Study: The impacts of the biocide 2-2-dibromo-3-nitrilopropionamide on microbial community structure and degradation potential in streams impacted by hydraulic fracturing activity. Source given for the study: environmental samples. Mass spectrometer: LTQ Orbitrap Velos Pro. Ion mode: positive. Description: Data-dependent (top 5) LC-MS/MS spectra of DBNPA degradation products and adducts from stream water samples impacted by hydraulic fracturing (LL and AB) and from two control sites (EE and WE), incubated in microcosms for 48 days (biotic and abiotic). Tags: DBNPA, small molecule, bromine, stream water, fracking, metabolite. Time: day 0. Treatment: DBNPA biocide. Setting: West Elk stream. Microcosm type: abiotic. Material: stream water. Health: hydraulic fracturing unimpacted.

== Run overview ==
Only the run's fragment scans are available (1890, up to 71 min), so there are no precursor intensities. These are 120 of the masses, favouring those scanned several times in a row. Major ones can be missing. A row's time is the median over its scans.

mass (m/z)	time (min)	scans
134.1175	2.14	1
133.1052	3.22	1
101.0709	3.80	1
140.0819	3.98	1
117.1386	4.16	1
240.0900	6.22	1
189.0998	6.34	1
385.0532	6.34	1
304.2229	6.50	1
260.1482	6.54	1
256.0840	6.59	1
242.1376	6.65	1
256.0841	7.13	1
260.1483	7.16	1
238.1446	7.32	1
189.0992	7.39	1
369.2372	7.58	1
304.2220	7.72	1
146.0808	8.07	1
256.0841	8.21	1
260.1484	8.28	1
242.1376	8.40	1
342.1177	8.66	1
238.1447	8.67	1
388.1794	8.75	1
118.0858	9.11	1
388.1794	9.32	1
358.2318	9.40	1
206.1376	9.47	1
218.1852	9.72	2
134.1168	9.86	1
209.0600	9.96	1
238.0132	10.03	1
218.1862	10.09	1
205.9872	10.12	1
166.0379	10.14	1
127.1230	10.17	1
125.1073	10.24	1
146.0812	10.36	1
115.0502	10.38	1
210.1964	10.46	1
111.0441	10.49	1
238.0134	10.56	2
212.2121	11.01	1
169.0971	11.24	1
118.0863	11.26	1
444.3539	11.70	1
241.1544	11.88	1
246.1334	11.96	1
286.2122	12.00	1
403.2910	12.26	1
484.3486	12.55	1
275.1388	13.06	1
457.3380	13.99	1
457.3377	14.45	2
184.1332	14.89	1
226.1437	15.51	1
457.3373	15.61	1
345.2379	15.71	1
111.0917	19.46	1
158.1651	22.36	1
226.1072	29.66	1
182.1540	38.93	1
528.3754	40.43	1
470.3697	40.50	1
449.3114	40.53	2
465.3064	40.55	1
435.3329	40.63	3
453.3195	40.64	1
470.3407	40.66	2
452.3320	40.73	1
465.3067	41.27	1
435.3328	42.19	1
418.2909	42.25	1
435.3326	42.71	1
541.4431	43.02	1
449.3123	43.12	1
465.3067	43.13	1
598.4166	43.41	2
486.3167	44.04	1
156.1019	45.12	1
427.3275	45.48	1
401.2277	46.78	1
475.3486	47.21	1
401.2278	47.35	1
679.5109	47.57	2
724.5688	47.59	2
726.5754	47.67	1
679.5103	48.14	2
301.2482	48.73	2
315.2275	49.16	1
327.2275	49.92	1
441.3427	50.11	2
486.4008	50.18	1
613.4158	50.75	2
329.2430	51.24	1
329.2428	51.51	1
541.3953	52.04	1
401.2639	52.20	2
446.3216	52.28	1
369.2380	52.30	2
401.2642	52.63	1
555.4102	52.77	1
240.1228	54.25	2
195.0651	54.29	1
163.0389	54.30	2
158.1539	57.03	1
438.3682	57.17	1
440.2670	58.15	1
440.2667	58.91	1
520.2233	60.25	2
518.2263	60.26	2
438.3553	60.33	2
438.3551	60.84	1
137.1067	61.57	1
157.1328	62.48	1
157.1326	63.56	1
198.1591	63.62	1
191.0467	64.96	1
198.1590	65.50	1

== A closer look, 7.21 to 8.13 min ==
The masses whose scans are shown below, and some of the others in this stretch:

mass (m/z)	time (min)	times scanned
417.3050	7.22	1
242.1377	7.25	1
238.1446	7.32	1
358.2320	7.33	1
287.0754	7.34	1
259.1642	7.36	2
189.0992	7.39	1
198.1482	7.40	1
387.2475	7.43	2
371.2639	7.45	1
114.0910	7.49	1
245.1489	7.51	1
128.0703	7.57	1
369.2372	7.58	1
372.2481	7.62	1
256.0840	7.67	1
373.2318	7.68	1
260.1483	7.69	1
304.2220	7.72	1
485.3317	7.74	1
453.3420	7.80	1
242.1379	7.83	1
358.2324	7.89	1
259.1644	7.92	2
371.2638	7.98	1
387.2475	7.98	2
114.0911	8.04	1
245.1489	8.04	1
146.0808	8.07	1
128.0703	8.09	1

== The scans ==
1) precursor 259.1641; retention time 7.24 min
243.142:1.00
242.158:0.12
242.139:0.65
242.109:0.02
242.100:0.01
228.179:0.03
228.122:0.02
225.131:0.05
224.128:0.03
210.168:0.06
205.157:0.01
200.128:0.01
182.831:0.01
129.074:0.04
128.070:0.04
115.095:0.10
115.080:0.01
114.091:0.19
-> Composition C12H23N2O4+; not identified further. This scan alone may not settle the call. Much of the strong signal is not assigned to this ion.

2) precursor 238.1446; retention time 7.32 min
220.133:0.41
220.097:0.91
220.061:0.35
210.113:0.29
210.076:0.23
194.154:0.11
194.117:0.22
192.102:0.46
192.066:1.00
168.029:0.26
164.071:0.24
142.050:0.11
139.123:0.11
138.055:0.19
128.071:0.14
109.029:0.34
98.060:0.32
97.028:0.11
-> Precursor loses H2O to 220.133, C2H4 to 210.113, CO2 to 194.154, C2H6O to 192.102. Low-mass fragments fit 142.050 C6H8NO3+. No formula scored well. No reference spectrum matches.

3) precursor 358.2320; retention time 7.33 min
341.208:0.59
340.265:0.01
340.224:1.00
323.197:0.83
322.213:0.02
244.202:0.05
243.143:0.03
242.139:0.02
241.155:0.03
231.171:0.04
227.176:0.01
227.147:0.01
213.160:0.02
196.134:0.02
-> Ion C17H32N3O5+, likely [M+H]+ of C17H31N3O5; structure open.
Assigned peaks:
- 341.208: C17H29N2O5+ loss of NH3
- 340.224: C17H30N3O4+ loss of H2O
- 323.197: C17H27N2O4+ loss of H2O + NH3
- 244.202: C12H26N3O2+
- 231.171: C11H23N2O3+

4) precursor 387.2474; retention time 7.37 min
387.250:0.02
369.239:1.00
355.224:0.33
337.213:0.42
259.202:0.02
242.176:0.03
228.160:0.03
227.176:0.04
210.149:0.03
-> Ion C19H35N2O6+, likely [M+H]+ of C19H34N2O6; structure open.
Candidates for C19H34N2O6 [M+H]+, with the chance of each:
- COC(=O)CCCCC(=O)NCCCCCCNC(=O)CCCCC(=O)O (in silico), p=0.14
- not listed, p=0.86
Assigned peaks:
- 387.250: C19H35N2O6+ precursor
- 369.239: C19H33N2O5+ loss of H2O
- 355.224: C18H31N2O5+ loss of CH4O
- 337.213: C18H29N2O4+

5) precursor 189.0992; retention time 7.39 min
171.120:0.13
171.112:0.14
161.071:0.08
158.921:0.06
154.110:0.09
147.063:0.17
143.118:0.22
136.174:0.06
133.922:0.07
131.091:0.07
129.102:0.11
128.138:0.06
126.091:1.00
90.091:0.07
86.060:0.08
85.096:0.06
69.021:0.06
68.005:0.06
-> Low-mass fragments fit 90.091 C4H12NO+, 86.060 C4H8NO+. No formula scored well. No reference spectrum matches.

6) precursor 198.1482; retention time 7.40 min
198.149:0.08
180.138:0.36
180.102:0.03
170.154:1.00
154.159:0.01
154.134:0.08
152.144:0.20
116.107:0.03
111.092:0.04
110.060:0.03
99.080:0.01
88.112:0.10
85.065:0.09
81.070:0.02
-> Composition C11H20NO2+; not identified further.
Assigned peaks:
- 198.149: C11H20NO2+ precursor
- 180.138: C11H18NO+ loss of H2O
- 170.154: C10H20NO+ loss of CO
- 152.144: C10H18N+ loss of CH2O2
- 88.112: C5H14N+
- 85.065: C5H9O+

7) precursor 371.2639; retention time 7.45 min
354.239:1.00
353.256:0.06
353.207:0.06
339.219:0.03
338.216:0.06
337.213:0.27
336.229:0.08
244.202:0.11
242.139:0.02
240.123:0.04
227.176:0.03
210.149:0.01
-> [M+H]+ of C18H34N4O4; a weak lead is N'-[6-[(6-amino-6-oxohexanoyl)amino]hexyl]hexanediamide, NC(=O)CCCCC(=O)NCCCCCCNC(=O)CCCCC(N)=O or something close to it.
Candidates for C18H34N4O4 [M+H]+, with the chance of each:
- N'-[6-[(6-amino-6-oxohexanoyl)amino]hexyl]hexanediamide, NC(=O)CCCCC(=O)NCCCCCCNC(=O)CCCCC(N)=O, p=0.39
- not listed, p=0.61
Assigned peaks:
- 354.239: C18H32N3O4+ loss of NH3
- 353.256: C18H33N4O3+ loss of H2O
- 336.229: C18H30N3O3+ loss of H2O + NH3
- 244.202: C12H26N3O2+

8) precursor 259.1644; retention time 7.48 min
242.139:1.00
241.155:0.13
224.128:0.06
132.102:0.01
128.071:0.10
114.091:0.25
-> Ion C12H23N2O4+, likely [M+H]+ of C12H22N2O4; structure open.
Candidates for C12H22N2O4 [M+H]+, with the chance of each:
- NC(=O)CCCCC(=O)NCCCCCC(=O)O (in silico), p=0.12
- not listed, p=0.88
Assigned peaks:
- 242.139: C12H20NO4+ loss of NH3
- 241.155: C12H21N2O3+ loss of H2O
- 224.128: C12H18NO3+ loss of H2O + NH3
- 128.071: C6H10NO2+
- 114.091: C6H12NO+

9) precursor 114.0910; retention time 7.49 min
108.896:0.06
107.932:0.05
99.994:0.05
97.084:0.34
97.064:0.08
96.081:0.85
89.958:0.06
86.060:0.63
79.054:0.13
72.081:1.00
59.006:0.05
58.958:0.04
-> Composition C6H12NO+; not identified further.
Assigned peaks:
- 97.064: C6H9O+ loss of NH3
- 96.081: C6H10N+ loss of H2O
- 86.060: C4H8NO+ loss of C2H4
- 79.054: C6H7+ loss of H2O + NH3
- 72.081: C4H10N+ loss of C2H2O

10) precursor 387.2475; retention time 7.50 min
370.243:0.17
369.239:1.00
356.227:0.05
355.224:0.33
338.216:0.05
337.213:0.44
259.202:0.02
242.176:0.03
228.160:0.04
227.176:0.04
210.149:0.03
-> Ion C19H35N2O6+, likely [M+H]+ of C19H34N2O6; structure open.
Candidates for C19H34N2O6 [M+H]+, with the chance of each:
- COC(=O)CCCCC(=O)NCCCCCCNC(=O)CCCCC(=O)O (in silico), p=0.14
- not listed, p=0.86
Assigned peaks:
- 369.239: C19H33N2O5+ loss of H2O
- 355.224: C18H31N2O5+ loss of CH4O
- 337.213: C18H29N2O4+
- 227.176: C12H23N2O2+

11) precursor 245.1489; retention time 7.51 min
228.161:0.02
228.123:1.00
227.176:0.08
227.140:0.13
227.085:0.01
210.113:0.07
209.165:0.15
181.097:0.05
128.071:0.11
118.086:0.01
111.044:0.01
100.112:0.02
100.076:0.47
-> Composition C11H21N2O4+; not identified further.
Assigned peaks:
- 228.123: C11H18NO4+ loss of NH3
- 227.140: C11H19N2O3+ loss of H2O
- 210.113: C11H16NO3+ loss of H2O + NH3
- 181.097: C9H13N2O2+
- 128.071: C6H10NO2+
- 100.076: C5H10NO+

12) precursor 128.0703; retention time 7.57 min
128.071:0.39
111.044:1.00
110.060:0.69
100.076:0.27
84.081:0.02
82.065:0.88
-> Composition C6H10NO2+; not identified further.
Assigned peaks:
- 128.071: C6H10NO2+ precursor
- 111.044: C6H7O2+ loss of NH3
- 110.060: C6H8NO+ loss of H2O
- 100.076: C5H10NO+ loss of CO
- 82.065: C5H8N+ loss of CH2O2

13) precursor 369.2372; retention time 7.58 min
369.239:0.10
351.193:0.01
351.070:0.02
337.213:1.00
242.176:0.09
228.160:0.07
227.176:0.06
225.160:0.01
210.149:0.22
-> Ion C19H33N2O5+, likely [M+H]+ of C19H32N2O5; structure open.
Assigned peaks:
- 369.239: C19H33N2O5+ precursor
- 337.213: C18H29N2O4+ loss of CH4O
- 242.176: C13H24NO3+
- 228.160: C12H22NO3+
- 227.176: C12H23N2O2+
- 210.149: C12H20NO2+

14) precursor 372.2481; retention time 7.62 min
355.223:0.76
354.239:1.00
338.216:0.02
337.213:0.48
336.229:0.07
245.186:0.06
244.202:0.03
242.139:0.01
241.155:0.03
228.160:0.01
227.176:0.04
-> Ion C18H34N3O5+, likely [M+H]+ of C18H33N3O5; structure open.
Assigned peaks:
- 355.223: C18H31N2O5+ loss of NH3
- 354.239: C18H32N3O4+ loss of H2O
- 337.213: C18H29N2O4+ loss of H2O + NH3
- 336.229: C18H30N3O3+ loss of 2 H2O
- 245.186: C12H25N2O3+

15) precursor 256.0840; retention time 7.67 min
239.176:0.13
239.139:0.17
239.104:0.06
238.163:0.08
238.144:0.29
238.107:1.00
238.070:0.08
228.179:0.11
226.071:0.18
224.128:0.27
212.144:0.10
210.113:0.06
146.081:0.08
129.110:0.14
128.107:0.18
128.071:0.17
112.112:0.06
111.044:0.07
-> Low-mass fragments fit 146.081 C6H12NO3+, 112.112 C7H14N+. No formula scored well. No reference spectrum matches.

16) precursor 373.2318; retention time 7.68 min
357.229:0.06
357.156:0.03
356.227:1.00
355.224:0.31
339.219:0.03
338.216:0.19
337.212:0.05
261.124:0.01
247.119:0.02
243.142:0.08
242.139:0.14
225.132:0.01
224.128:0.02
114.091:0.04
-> Best ion formula, uncertain: C18H33N2O6+. Much of the strong signal is not assigned to this ion.

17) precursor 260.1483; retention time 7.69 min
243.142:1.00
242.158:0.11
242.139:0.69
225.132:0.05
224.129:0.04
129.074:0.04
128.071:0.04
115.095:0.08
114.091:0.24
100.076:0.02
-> Ion C12H22NO5+, likely [M+H]+ of C12H21NO5; structure open. Much of the strong signal is not assigned to this ion.

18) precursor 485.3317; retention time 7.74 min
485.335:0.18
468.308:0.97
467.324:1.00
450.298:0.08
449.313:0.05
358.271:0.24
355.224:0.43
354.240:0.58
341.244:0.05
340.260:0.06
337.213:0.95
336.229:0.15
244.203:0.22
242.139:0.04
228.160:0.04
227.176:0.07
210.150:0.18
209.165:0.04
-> Ion C24H45N4O6+, likely [M+H]+ of C24H44N4O6; structure open.
Assigned peaks:
- 485.335: C24H45N4O6+ precursor
- 468.308: C24H42N3O6+ loss of NH3
- 467.324: C24H43N4O5+ loss of H2O
- 450.298: C24H40N3O5+ loss of H2O + NH3
- 449.313: C24H41N4O4+ loss of 2 H2O
- 358.271: C18H36N3O4+
- 355.224: C18H31N2O5+
- 354.240: C18H32N3O4+
- 341.244: C18H33N2O4+
- 340.260: C18H34N3O3+
- 337.213: C18H29N2O4+
- 336.229: C18H30N3O3+
- 244.203: C12H26N3O2+
- 228.160: C12H22NO3+
- 227.176: C12H23N2O2+
- 210.150: C12H20NO2+

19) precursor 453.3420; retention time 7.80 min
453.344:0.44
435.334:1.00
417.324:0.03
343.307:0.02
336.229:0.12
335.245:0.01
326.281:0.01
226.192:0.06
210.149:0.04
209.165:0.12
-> Tentatively O=C1CCCCC(=O)NCCCCCCNC(=O)CCCCC(=O)NCCCCCCN1 (C24H44N4O4, [M+H]+).
Candidates for C24H44N4O4 [M+H]+, with the chance of each:
- O=C1CCCCC(=O)NCCCCCCNC(=O)CCCCC(=O)NCCCCCCN1, p=0.64
- O=C1CCCCCNC(=O)CCCCCNC(=O)CCCCCNC(=O)CCCCCN1, p=0.08
- not listed, p=0.28
Assigned peaks:
- 453.344: C24H45N4O4+ precursor
- 435.334: C24H43N4O3+ loss of H2O
- 336.229: C18H30N3O3+
- 226.192: C12H24N3O+
- 209.165: C12H21N2O+

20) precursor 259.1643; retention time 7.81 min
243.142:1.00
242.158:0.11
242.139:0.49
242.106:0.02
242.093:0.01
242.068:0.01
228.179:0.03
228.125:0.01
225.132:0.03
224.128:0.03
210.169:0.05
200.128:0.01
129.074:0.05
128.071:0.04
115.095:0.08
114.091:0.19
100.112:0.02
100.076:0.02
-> Composition C12H23N2O4+; not identified further. This scan alone may not settle the call. Much of the strong signal is not assigned to this ion.

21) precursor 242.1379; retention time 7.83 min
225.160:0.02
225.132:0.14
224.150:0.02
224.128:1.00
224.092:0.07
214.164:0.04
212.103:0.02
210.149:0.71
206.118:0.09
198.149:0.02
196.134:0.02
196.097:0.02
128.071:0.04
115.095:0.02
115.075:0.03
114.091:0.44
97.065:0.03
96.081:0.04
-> Composition C12H20NO4+; not identified further.
Assigned peaks:
- 224.128: C12H18NO3+ loss of H2O
- 206.118: C12H16NO2+ loss of 2 H2O
- 128.071: C6H10NO2+
- 114.091: C6H12NO+
- 96.081: C6H10N+

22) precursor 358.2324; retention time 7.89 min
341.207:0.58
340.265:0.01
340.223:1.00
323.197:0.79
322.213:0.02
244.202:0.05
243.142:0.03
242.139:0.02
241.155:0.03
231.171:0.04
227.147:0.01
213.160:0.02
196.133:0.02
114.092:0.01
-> Ion C17H32N3O5+, likely [M+H]+ of C17H31N3O5; structure open.
Assigned peaks:
- 341.207: C17H29N2O5+ loss of NH3
- 340.223: C17H30N3O4+ loss of H2O
- 323.197: C17H27N2O4+ loss of H2O + NH3
- 244.202: C12H26N3O2+

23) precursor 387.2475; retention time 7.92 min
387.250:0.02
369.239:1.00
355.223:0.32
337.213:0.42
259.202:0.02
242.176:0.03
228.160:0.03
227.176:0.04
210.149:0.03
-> Ion C19H35N2O6+, likely [M+H]+ of C19H34N2O6; structure open.
Candidates for C19H34N2O6 [M+H]+, with the chance of each:
- COC(=O)CCCCC(=O)NCCCCCCNC(=O)CCCCC(=O)O (in silico), p=0.14
- not listed, p=0.86
Assigned peaks:
- 387.250: C19H35N2O6+ precursor
- 369.239: C19H33N2O5+ loss of H2O
- 355.223: C18H31N2O5+ loss of CH4O
- 337.213: C18H29N2O4+

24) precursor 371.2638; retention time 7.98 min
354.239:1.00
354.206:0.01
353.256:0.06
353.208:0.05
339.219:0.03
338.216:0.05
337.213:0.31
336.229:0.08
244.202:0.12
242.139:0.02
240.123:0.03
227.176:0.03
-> [M+H]+ of C18H34N4O4; a weak lead is N'-[6-[(6-amino-6-oxohexanoyl)amino]hexyl]hexanediamide, NC(=O)CCCCC(=O)NCCCCCCNC(=O)CCCCC(N)=O or something close to it.
Candidates for C18H34N4O4 [M+H]+, with the chance of each:
- N'-[6-[(6-amino-6-oxohexanoyl)amino]hexyl]hexanediamide, NC(=O)CCCCC(=O)NCCCCCCNC(=O)CCCCC(N)=O, p=0.39
- not listed, p=0.61
Assigned peaks:
- 354.239: C18H32N3O4+ loss of NH3
- 353.256: C18H33N4O3+ loss of H2O
- 336.229: C18H30N3O3+ loss of H2O + NH3
- 244.202: C12H26N3O2+

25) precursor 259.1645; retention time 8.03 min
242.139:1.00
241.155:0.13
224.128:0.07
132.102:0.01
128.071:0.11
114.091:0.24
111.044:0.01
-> Ion C12H23N2O4+, likely [M+H]+ of C12H22N2O4; structure open.
Candidates for C12H22N2O4 [M+H]+, with the chance of each:
- NC(=O)CCCCC(=O)NCCCCCC(=O)O (in silico), p=0.12
- not listed, p=0.88
Assigned peaks:
- 242.139: C12H20NO4+ loss of NH3
- 241.155: C12H21N2O3+ loss of H2O
- 224.128: C12H18NO3+ loss of H2O + NH3
- 128.071: C6H10NO2+
- 114.091: C6H12NO+

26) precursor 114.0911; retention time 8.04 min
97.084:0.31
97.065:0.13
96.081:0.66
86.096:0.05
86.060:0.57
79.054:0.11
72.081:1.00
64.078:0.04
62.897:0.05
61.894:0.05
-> Composition C6H12NO+; not identified further.
Assigned peaks:
- 97.065: C6H9O+ loss of NH3
- 96.081: C6H10N+ loss of H2O
- 86.096: C5H12N+ loss of CO
- 86.060: C4H8NO+ loss of C2H4
- 79.054: C6H7+ loss of H2O + NH3
- 72.081: C4H10N+ loss of C2H2O

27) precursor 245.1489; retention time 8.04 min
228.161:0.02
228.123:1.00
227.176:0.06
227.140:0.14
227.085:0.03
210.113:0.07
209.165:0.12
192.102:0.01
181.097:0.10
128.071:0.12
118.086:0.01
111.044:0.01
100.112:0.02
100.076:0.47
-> Composition C11H21N2O4+; not identified further.
Assigned peaks:
- 228.123: C11H18NO4+ loss of NH3
- 227.140: C11H19N2O3+ loss of H2O
- 210.113: C11H16NO3+ loss of H2O + NH3
- 181.097: C9H13N2O2+
- 128.071: C6H10NO2+
- 100.076: C5H10NO+

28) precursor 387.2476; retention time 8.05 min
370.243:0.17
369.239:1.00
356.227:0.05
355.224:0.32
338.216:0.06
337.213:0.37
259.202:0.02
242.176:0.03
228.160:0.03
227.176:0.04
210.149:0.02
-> Ion C19H35N2O6+, likely [M+H]+ of C19H34N2O6; structure open.
Candidates for C19H34N2O6 [M+H]+, with the chance of each:
- COC(=O)CCCCC(=O)NCCCCCCNC(=O)CCCCC(=O)O (in silico), p=0.14
- not listed, p=0.86
Assigned peaks:
- 369.239: C19H33N2O5+ loss of H2O
- 355.224: C18H31N2O5+ loss of CH4O
- 337.213: C18H29N2O4+

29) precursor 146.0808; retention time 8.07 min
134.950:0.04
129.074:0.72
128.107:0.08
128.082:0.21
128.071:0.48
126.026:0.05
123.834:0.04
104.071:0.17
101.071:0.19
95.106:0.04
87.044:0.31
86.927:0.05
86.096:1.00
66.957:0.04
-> Ion C6H12NO3+, likely [M+H]+ of C6H11NO3; structure open.
Assigned peaks:
- 128.071: C6H10NO2+ loss of H2O
- 104.071: C4H10NO2+ loss of C2H2O
- 87.044: C4H7O2+ loss of C2H5NO

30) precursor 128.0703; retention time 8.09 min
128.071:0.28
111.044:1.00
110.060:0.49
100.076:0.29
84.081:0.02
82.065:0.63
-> Composition C6H10NO2+; not identified further.
Assigned peaks:
- 128.071: C6H10NO2+ precursor
- 111.044: C6H7O2+ loss of NH3
- 110.060: C6H8NO+ loss of H2O
- 100.076: C5H10NO+ loss of CO
- 82.065: C5H8N+ loss of CH2O2

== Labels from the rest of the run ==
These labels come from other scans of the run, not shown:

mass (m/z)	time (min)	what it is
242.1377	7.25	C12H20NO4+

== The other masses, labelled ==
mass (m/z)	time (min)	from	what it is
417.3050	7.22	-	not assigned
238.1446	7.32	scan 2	not assigned
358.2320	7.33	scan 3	probably C17H31N3O5 [M+H]+
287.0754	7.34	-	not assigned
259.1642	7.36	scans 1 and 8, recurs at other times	probably C12H22N2O4 [M+H]+ (perhaps background, or a peak's tail)
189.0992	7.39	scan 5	not assigned
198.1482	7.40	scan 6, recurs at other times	C11H20NO2+ (perhaps background, or a peak's tail)
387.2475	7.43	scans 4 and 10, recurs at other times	probably C19H34N2O6 [M+H]+ (perhaps background, or a peak's tail)
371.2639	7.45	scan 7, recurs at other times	tentatively N'-[6-[(6-amino-6-oxohexanoyl)amino]hexyl]hexanediamide or an isomer, C18H34N4O4 [M+H]+, usually a lab contaminant (perhaps background, or a peak's tail)
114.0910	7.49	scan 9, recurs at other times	C6H12NO+ (perhaps background, or a peak's tail)
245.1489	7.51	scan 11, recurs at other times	C11H21N2O4+ (perhaps background, or a peak's tail)
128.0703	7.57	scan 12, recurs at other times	C6H10NO2+ (perhaps background, or a peak's tail)
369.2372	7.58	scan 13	probably C19H32N2O5 [M+H]+
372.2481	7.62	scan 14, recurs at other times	probably C18H33N3O5 [M+H]+ (perhaps background, or a peak's tail)
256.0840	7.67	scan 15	not assigned
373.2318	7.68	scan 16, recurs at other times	tentatively C18H33N2O6+ (the spectrum may be mixed) (perhaps background, or a peak's tail)
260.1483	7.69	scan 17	probably C12H21NO5 [M+H]+ (the spectrum may be mixed)
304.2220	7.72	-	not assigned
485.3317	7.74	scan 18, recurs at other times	probably C24H44N4O6 [M+H]+ (perhaps background, or a peak's tail)
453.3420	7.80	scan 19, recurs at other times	tentatively O=C1CCCCC(=O)NCCCCCCNC(=O)CCCCC(=O)NCCCCCCN1, C24H44N4O4 [M+H]+, usually a lab contaminant (perhaps background, or a peak's tail)
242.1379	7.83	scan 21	C12H20NO4+
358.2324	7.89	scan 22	probably C17H31N3O5 [M+H]+
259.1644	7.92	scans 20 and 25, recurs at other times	probably C12H22N2O4 [M+H]+ (perhaps background, or a peak's tail)
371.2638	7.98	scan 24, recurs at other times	tentatively N'-[6-[(6-amino-6-oxohexanoyl)amino]hexyl]hexanediamide or an isomer, C18H34N4O4 [M+H]+, usually a lab contaminant (perhaps background, or a peak's tail)
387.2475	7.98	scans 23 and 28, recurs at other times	probably C19H34N2O6 [M+H]+ (perhaps background, or a peak's tail)
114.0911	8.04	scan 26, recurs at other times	C6H12NO+ (perhaps background, or a peak's tail)
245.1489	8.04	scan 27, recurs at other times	C11H21N2O4+ (perhaps background, or a peak's tail)
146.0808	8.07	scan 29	probably C6H11NO3 [M+H]+
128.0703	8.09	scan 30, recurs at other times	C6H10NO2+ (perhaps background, or a peak's tail)